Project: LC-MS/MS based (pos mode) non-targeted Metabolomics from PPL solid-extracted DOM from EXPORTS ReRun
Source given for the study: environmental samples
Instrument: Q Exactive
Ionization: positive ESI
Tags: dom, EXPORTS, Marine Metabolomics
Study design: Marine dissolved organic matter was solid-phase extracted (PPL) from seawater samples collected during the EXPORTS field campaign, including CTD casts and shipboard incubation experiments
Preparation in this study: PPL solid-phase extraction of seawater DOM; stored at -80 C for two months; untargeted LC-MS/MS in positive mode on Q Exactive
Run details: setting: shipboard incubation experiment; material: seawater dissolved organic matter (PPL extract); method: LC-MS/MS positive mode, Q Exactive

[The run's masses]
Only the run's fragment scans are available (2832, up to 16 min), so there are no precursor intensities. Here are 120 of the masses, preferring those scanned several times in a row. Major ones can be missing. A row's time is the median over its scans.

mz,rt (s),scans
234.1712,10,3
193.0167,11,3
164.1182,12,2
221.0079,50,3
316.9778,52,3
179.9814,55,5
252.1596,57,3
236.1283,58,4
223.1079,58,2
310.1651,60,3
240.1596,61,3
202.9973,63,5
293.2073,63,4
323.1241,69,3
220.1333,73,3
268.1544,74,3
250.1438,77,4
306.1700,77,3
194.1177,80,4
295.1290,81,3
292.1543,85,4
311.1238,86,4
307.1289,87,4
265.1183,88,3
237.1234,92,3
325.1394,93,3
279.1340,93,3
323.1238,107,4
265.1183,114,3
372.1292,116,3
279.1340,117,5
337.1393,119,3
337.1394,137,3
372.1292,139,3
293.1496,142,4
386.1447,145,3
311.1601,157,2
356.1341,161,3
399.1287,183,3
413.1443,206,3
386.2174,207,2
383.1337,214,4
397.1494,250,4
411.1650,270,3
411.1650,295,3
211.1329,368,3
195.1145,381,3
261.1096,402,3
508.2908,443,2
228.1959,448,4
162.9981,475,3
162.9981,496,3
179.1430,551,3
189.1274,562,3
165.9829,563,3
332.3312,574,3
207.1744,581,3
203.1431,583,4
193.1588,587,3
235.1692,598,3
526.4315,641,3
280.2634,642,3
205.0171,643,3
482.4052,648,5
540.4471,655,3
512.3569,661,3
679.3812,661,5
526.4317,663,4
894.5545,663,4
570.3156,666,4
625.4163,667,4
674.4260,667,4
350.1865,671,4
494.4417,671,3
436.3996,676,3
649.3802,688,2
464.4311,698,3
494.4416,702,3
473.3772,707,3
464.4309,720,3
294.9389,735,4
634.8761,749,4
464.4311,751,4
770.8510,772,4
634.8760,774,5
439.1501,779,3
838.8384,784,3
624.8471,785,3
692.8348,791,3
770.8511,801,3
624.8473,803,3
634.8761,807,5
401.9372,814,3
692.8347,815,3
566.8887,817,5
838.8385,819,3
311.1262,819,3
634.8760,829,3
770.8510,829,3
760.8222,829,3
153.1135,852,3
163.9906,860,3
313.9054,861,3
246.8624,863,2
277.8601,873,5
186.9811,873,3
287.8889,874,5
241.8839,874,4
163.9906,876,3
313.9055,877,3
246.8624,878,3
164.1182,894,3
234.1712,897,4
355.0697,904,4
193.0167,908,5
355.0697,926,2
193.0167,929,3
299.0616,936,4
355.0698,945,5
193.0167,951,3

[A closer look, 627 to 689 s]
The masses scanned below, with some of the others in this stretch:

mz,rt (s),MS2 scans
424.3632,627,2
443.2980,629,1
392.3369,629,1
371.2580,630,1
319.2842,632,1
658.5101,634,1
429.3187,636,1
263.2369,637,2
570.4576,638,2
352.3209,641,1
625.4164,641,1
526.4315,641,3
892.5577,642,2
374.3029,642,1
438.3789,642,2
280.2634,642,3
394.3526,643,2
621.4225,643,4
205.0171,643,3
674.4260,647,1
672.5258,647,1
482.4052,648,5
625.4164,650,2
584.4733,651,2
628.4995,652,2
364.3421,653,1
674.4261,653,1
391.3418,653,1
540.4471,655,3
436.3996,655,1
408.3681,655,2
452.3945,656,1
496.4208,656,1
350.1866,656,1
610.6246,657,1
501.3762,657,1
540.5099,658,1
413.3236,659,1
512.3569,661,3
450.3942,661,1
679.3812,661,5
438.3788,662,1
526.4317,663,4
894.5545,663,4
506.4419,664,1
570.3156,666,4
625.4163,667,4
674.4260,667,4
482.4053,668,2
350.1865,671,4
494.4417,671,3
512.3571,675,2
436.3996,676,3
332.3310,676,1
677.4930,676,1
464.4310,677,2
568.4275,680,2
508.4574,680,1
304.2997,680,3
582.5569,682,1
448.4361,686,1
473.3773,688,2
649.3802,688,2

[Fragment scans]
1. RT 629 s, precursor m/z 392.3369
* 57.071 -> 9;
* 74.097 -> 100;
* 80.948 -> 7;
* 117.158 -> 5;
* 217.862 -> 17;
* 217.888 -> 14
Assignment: Fragments with one fitting formula: 74.097 C4H12N+. Tentative formulas, best first: C21H46NO5+, score 0.48.

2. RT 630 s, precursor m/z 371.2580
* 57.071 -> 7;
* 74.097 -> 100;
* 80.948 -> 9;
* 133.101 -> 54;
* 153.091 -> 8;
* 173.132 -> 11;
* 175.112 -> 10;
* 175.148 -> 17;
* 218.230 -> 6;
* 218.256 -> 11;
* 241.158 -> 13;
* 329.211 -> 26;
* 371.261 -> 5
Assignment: Ion formula C24H35O3+; adduct and structure open.

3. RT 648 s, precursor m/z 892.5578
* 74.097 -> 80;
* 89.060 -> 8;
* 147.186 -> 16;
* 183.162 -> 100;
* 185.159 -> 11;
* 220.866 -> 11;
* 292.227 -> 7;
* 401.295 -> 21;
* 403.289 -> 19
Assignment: Fragments with one fitting formula: 89.060 C4H9O2+, 74.097 C4H12N+.

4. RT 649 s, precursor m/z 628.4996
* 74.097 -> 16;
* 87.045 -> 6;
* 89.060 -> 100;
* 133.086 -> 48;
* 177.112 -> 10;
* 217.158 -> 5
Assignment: [M+NH4]+ of C32H66O10; a weak lead is CCCCCCCCCCCCCCOCCOCCOCCOCCOCCOCCOCCOCCOCCO or something close to it. (p = 0.64).
Annotated peaks:
m/z 87.045 C4H7O2+
m/z 89.060 C4H9O2+
m/z 133.086 C6H13O3+
m/z 177.112 C8H17O4+

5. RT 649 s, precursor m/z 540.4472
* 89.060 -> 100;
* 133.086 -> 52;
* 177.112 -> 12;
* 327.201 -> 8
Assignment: [M+NH4]+ of C28H58O8; a weak lead is CCCCCCCCCCCCCCOCCOCCOCCOCCOCCOCCOCCO or something close to it. (p = 0.60).
Annotated peaks:
m/z 327.201 C14H31O8+

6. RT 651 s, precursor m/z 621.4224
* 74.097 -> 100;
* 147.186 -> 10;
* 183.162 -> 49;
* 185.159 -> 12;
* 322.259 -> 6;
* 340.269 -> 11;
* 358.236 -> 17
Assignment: Fragments with one fitting formula: 74.097 C4H12N+. Tentative formulas, best first: C33H57N4O7+, score 0.08.

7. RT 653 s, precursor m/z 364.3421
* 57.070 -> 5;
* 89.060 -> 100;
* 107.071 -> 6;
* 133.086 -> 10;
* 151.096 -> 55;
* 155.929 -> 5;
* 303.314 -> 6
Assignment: [M+NH4]+ of C20H42O4; a weak lead is 2-[2-(2-tetradecoxyethoxy)ethoxy]ethanol, CCCCCCCCCCCCCCOCCOCCOCCO or something close to it. (p = 0.59).
Annotated peaks:
m/z 57.070 C4H9+
m/z 107.071 C4H11O3+
m/z 151.096 C6H15O4+

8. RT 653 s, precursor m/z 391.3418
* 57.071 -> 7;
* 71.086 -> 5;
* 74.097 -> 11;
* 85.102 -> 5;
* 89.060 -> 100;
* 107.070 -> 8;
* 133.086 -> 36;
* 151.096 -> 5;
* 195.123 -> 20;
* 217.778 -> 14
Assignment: Likely 2-[2-[2-(2-tetradecoxyethoxy)ethoxy]ethoxy]ethanol, CCCCCCCCCCCCCCOCCOCCOCCOCCO or a close isomer (C22H46O5, [M+H]+). (p = 0.71). Class: Organooxygen compounds.
Annotated peaks:
m/z 57.071 C4H9+
m/z 71.086 C5H11+
m/z 85.102 C6H13+
m/z 107.070 C4H11O3+
m/z 151.096 C6H15O4+
m/z 195.123 C8H19O5+

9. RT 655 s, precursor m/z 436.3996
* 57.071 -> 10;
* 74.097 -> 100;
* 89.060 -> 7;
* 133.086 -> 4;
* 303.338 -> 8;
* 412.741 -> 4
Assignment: Best ion formula, uncertain: C24H54NO5+. (p = 0.87).
Annotated peaks:
m/z 57.071 C4H9+

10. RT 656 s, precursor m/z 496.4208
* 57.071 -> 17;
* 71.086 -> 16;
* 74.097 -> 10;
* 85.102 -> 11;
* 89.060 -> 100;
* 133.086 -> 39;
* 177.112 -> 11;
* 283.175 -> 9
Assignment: [M+NH4]+ of C26H54O7; a weak lead is 3,6,9,12,15,18-Hexaoxadotriacontan-1-ol, CCCCCCCCCCCCCCOCCOCCOCCOCCOCCOCCO or something close to it. (p = 0.58).
Annotated peaks:
m/z 57.071 C4H9+
m/z 71.086 C5H11+
m/z 85.102 C6H13+
m/z 283.175 C12H27O7+

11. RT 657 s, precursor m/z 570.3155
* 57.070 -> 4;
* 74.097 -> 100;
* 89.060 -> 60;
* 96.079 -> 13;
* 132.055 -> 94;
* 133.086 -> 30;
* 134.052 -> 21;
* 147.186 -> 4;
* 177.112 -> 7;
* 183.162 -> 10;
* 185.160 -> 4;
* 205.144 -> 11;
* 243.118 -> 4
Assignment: Fragments with one fitting formula: 133.086 C6H13O3+, 89.060 C4H9O2+, 74.097 C4H12N+.

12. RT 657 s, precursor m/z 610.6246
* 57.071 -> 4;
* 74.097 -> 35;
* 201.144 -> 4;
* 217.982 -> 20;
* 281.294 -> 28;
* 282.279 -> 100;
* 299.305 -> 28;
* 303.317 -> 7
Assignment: Fragments with one fitting formula: 74.097 C4H12N+. Tentative formulas, best first: C38H80N3O2+, score 0.32.

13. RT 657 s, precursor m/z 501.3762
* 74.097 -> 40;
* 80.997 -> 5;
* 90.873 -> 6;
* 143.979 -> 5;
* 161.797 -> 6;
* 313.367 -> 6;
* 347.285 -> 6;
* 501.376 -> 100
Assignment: Comes out with scan 10, and the two masses fit one molecule, C26H54O7, as [M+NH4]+ there and [M+Na]+ here. That would make the ion C26H54NaO7+.

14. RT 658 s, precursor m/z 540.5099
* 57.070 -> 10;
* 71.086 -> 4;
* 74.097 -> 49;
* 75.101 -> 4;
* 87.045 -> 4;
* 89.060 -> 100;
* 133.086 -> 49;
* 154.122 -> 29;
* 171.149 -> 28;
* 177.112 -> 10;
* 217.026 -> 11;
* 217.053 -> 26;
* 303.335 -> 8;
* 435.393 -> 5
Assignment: Fragments with one fitting formula: 171.149 C9H19N2O+, 133.086 C6H13O3+, 89.060 C4H9O2+.

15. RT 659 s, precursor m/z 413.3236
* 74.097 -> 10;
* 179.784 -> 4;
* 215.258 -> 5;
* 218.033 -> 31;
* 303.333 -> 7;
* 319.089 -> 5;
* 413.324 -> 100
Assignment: Ion formula C22H46NaO5+; adduct and structure open. Another ion of the same compound would help confirm this.

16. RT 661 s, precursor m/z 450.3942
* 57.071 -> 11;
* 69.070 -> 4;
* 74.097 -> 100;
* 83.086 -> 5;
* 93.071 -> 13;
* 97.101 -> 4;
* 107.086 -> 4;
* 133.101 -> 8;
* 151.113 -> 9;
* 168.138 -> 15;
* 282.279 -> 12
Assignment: Best ion formula, uncertain: C28H52NO3+. (p = 0.84).
Annotated peaks:
m/z 57.071 C4H9+
m/z 69.070 C5H9+
m/z 74.097 C4H12N+
m/z 83.086 C6H11+
m/z 93.071 C7H9+
m/z 97.101 C7H13+
m/z 107.086 C8H11+
m/z 133.101 C10H13+
m/z 151.113 C10H15O+
m/z 168.138 C10H18NO+
m/z 282.279 C18H36NO+

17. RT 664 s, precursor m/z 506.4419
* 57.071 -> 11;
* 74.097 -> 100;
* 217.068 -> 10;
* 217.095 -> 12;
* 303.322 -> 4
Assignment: Fragments with one fitting formula: 74.097 C4H12N+. Tentative formulas, best first: C28H60NO6+, score 0.58.

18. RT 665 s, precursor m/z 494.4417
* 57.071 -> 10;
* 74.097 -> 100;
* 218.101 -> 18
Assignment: Best ion formula, uncertain: C27H60NO6+. The call may need more than this one scan. (p = 0.61).
Annotated peaks:
m/z 57.071 C4H9+

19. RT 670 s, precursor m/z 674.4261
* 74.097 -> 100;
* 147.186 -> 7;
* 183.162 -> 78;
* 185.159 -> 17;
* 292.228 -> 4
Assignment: Tentative formulas, best first: C38H60NO9+, score 0.64. If right, neutral C38H59NO9, [M+H]+. Under C38H60NO9+: assigned product ions: 292.228 C18H30NO2+, 74.097 C4H12N+.

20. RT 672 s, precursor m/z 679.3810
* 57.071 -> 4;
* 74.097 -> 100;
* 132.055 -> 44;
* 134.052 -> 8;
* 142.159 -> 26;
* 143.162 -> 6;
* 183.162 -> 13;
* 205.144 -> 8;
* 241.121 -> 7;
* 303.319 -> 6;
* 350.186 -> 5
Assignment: Fragments with one fitting formula: 142.159 C9H20N+, 74.097 C4H12N+.

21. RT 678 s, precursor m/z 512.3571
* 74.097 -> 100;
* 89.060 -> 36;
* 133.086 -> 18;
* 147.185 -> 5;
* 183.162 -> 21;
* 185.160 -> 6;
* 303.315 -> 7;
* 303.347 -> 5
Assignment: Fragments with one fitting formula: 133.086 C6H13O3+, 89.060 C4H9O2+, 74.097 C4H12N+. Tentative formulas, best first: C28H50NO7+, score 0.24.

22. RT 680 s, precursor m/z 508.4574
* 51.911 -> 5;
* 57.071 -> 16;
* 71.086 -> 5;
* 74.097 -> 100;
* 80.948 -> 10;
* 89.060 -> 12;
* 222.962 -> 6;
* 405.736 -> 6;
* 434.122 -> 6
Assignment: Fragments with one fitting formula: 89.060 C4H9O2+, 74.097 C4H12N+, 71.086 C5H11+.

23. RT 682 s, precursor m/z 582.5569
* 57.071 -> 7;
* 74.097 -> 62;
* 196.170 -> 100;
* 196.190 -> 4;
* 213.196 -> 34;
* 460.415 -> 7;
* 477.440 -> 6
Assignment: Fragments with one fitting formula: 74.097 C4H12N+. Tentative formulas, best first: C35H72N3O3+, score 0.25.

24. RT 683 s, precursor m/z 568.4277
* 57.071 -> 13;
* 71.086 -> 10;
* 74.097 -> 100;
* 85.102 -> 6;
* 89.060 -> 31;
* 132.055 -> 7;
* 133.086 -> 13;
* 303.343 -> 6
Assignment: Fragments with one fitting formula: 133.086 C6H13O3+, 89.060 C4H9O2+, 85.102 C6H13+, 74.097 C4H12N+.

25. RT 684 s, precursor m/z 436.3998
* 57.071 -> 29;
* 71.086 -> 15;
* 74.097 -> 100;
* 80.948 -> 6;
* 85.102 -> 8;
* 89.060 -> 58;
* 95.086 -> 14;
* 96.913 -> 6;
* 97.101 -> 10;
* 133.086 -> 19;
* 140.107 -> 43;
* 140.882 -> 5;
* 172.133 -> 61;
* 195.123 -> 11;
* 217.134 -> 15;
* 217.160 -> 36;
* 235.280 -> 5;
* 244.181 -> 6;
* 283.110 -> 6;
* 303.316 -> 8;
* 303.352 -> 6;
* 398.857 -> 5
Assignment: Best ion formula, uncertain: C24H54NO5+. (p = 0.81).
Annotated peaks:
m/z 57.071 C4H9+
m/z 71.086 C5H11+
m/z 85.102 C6H13+
m/z 95.086 C7H11+
m/z 97.101 C7H13+
m/z 172.133 C9H18NO2+
m/z 195.123 C8H19O5+

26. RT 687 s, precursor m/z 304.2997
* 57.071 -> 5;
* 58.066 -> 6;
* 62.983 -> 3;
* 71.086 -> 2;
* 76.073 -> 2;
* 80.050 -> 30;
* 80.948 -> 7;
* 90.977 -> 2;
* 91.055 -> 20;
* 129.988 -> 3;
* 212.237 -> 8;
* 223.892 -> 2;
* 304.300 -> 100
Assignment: Likely Benzododecinium, CCCCCCCCCCCC[N+](C)(C)Cc1ccccc1 or a close isomer (C21H38N, [M]+). (p = 0.71).
Annotated peaks:
m/z 57.071 C4H9+
m/z 58.066 C3H8N+
m/z 71.086 C5H11+
m/z 80.050 C5H6N+
m/z 91.055 C7H7+
m/z 212.237 C14H30N+
m/z 304.300 C21H38N+ precursor

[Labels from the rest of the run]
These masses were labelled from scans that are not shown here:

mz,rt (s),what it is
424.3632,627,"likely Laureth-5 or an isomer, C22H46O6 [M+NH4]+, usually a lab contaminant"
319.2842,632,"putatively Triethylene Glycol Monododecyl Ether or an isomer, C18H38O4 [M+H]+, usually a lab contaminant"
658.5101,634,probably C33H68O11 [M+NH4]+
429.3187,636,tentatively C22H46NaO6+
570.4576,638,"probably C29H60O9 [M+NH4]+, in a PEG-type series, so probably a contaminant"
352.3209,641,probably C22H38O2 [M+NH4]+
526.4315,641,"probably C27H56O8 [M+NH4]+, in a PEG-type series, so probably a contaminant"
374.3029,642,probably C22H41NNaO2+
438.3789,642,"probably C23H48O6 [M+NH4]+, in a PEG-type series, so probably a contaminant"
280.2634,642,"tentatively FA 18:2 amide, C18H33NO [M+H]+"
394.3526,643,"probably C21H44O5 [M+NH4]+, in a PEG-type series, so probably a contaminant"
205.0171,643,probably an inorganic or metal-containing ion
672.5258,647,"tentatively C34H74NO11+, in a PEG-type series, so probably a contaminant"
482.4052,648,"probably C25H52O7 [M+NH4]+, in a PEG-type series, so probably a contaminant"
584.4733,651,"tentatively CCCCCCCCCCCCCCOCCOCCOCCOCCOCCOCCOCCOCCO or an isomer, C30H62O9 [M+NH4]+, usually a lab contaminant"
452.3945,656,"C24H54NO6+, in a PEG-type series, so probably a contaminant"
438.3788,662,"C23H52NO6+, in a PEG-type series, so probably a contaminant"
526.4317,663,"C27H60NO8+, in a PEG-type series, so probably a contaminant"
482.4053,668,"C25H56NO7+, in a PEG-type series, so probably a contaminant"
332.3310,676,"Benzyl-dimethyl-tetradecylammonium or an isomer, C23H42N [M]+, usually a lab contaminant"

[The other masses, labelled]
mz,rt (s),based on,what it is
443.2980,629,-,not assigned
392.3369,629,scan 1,not assigned
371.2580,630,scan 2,probably C24H35O3+
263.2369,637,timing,probably [M+H-NH3]+ of the molecule that gives 280.2634 (tentatively FA 18:2 amide)
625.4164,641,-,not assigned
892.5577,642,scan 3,not assigned
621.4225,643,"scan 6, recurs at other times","not assigned (perhaps background, or a peak's tail)"
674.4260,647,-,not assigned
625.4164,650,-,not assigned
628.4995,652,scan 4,"tentatively CCCCCCCCCCCCCCOCCOCCOCCOCCOCCOCCOCCOCCOCCO or an isomer, C32H66O10 [M+NH4]+, usually a lab contaminant"
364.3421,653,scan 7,"tentatively 2-[2-(2-tetradecoxyethoxy)ethoxy]ethanol or an isomer, C20H42O4 [M+NH4]+, usually a lab contaminant"
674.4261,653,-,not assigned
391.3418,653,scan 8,"likely 2-[2-[2-(2-tetradecoxyethoxy)ethoxy]ethoxy]ethanol or an isomer, C22H46O5 [M+H]+, usually a lab contaminant"
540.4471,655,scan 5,"tentatively CCCCCCCCCCCCCCOCCOCCOCCOCCOCCOCCOCCO or an isomer, C28H58O8 [M+NH4]+, usually a lab contaminant"
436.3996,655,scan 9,tentatively C24H54NO5+
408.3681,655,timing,"probably [M+NH4]+ of the molecule that gives 391.3418 (C22H46O5), usually a lab contaminant"
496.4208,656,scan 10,"tentatively 3,6,9,12,15,18-Hexaoxadotriacontan-1-ol or an isomer, C26H54O7 [M+NH4]+, usually a lab contaminant"
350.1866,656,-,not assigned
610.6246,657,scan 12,not assigned
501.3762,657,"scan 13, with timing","probably [M+Na]+ of the molecule that gives 496.4208 (tentatively 3,6,9,12,15,18-Hexaoxadotriacontan-1-ol or an isomer), usually a lab contaminant"
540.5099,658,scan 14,not assigned
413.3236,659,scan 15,probably C22H46NaO5+
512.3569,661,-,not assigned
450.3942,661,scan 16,tentatively C28H52NO3+
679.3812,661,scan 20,not assigned
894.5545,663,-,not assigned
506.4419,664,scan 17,not assigned
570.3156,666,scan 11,not assigned
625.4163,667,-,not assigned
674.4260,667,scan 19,not assigned
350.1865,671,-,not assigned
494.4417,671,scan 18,tentatively C27H60NO6+
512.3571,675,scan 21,not assigned
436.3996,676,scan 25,tentatively C24H54NO5+
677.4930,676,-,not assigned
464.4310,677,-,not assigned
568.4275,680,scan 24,not assigned
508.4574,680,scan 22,not assigned
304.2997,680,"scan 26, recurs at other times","likely Benzododecinium or an isomer, C21H38N [M]+, usually a lab contaminant (perhaps background, or a peak's tail)"
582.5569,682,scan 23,not assigned
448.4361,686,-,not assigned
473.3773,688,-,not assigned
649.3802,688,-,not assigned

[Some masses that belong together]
- At 642 s, 2 masses probably come from one molecule, tentatively FA 18:2 amide (C18H33NO): 280.2634 [M+H]+ and 263.2369 [M+H-NH3]+.
- At 653 s, 2 masses probably come from one molecule, likely 2-[2-[2-(2-tetradecoxyethoxy)ethoxy]ethoxy]ethanol or an isomer (C22H46O5), usually a lab contaminant: 391.3418 [M+H]+ and 408.3681 [M+NH4]+.
- At 656 s, 2 masses probably come from one molecule, tentatively 3,6,9,12,15,18-Hexaoxadotriacontan-1-ol or an isomer (C26H54O7), usually a lab contaminant: 496.4208 [M+NH4]+ and 501.3762 [M+Na]+.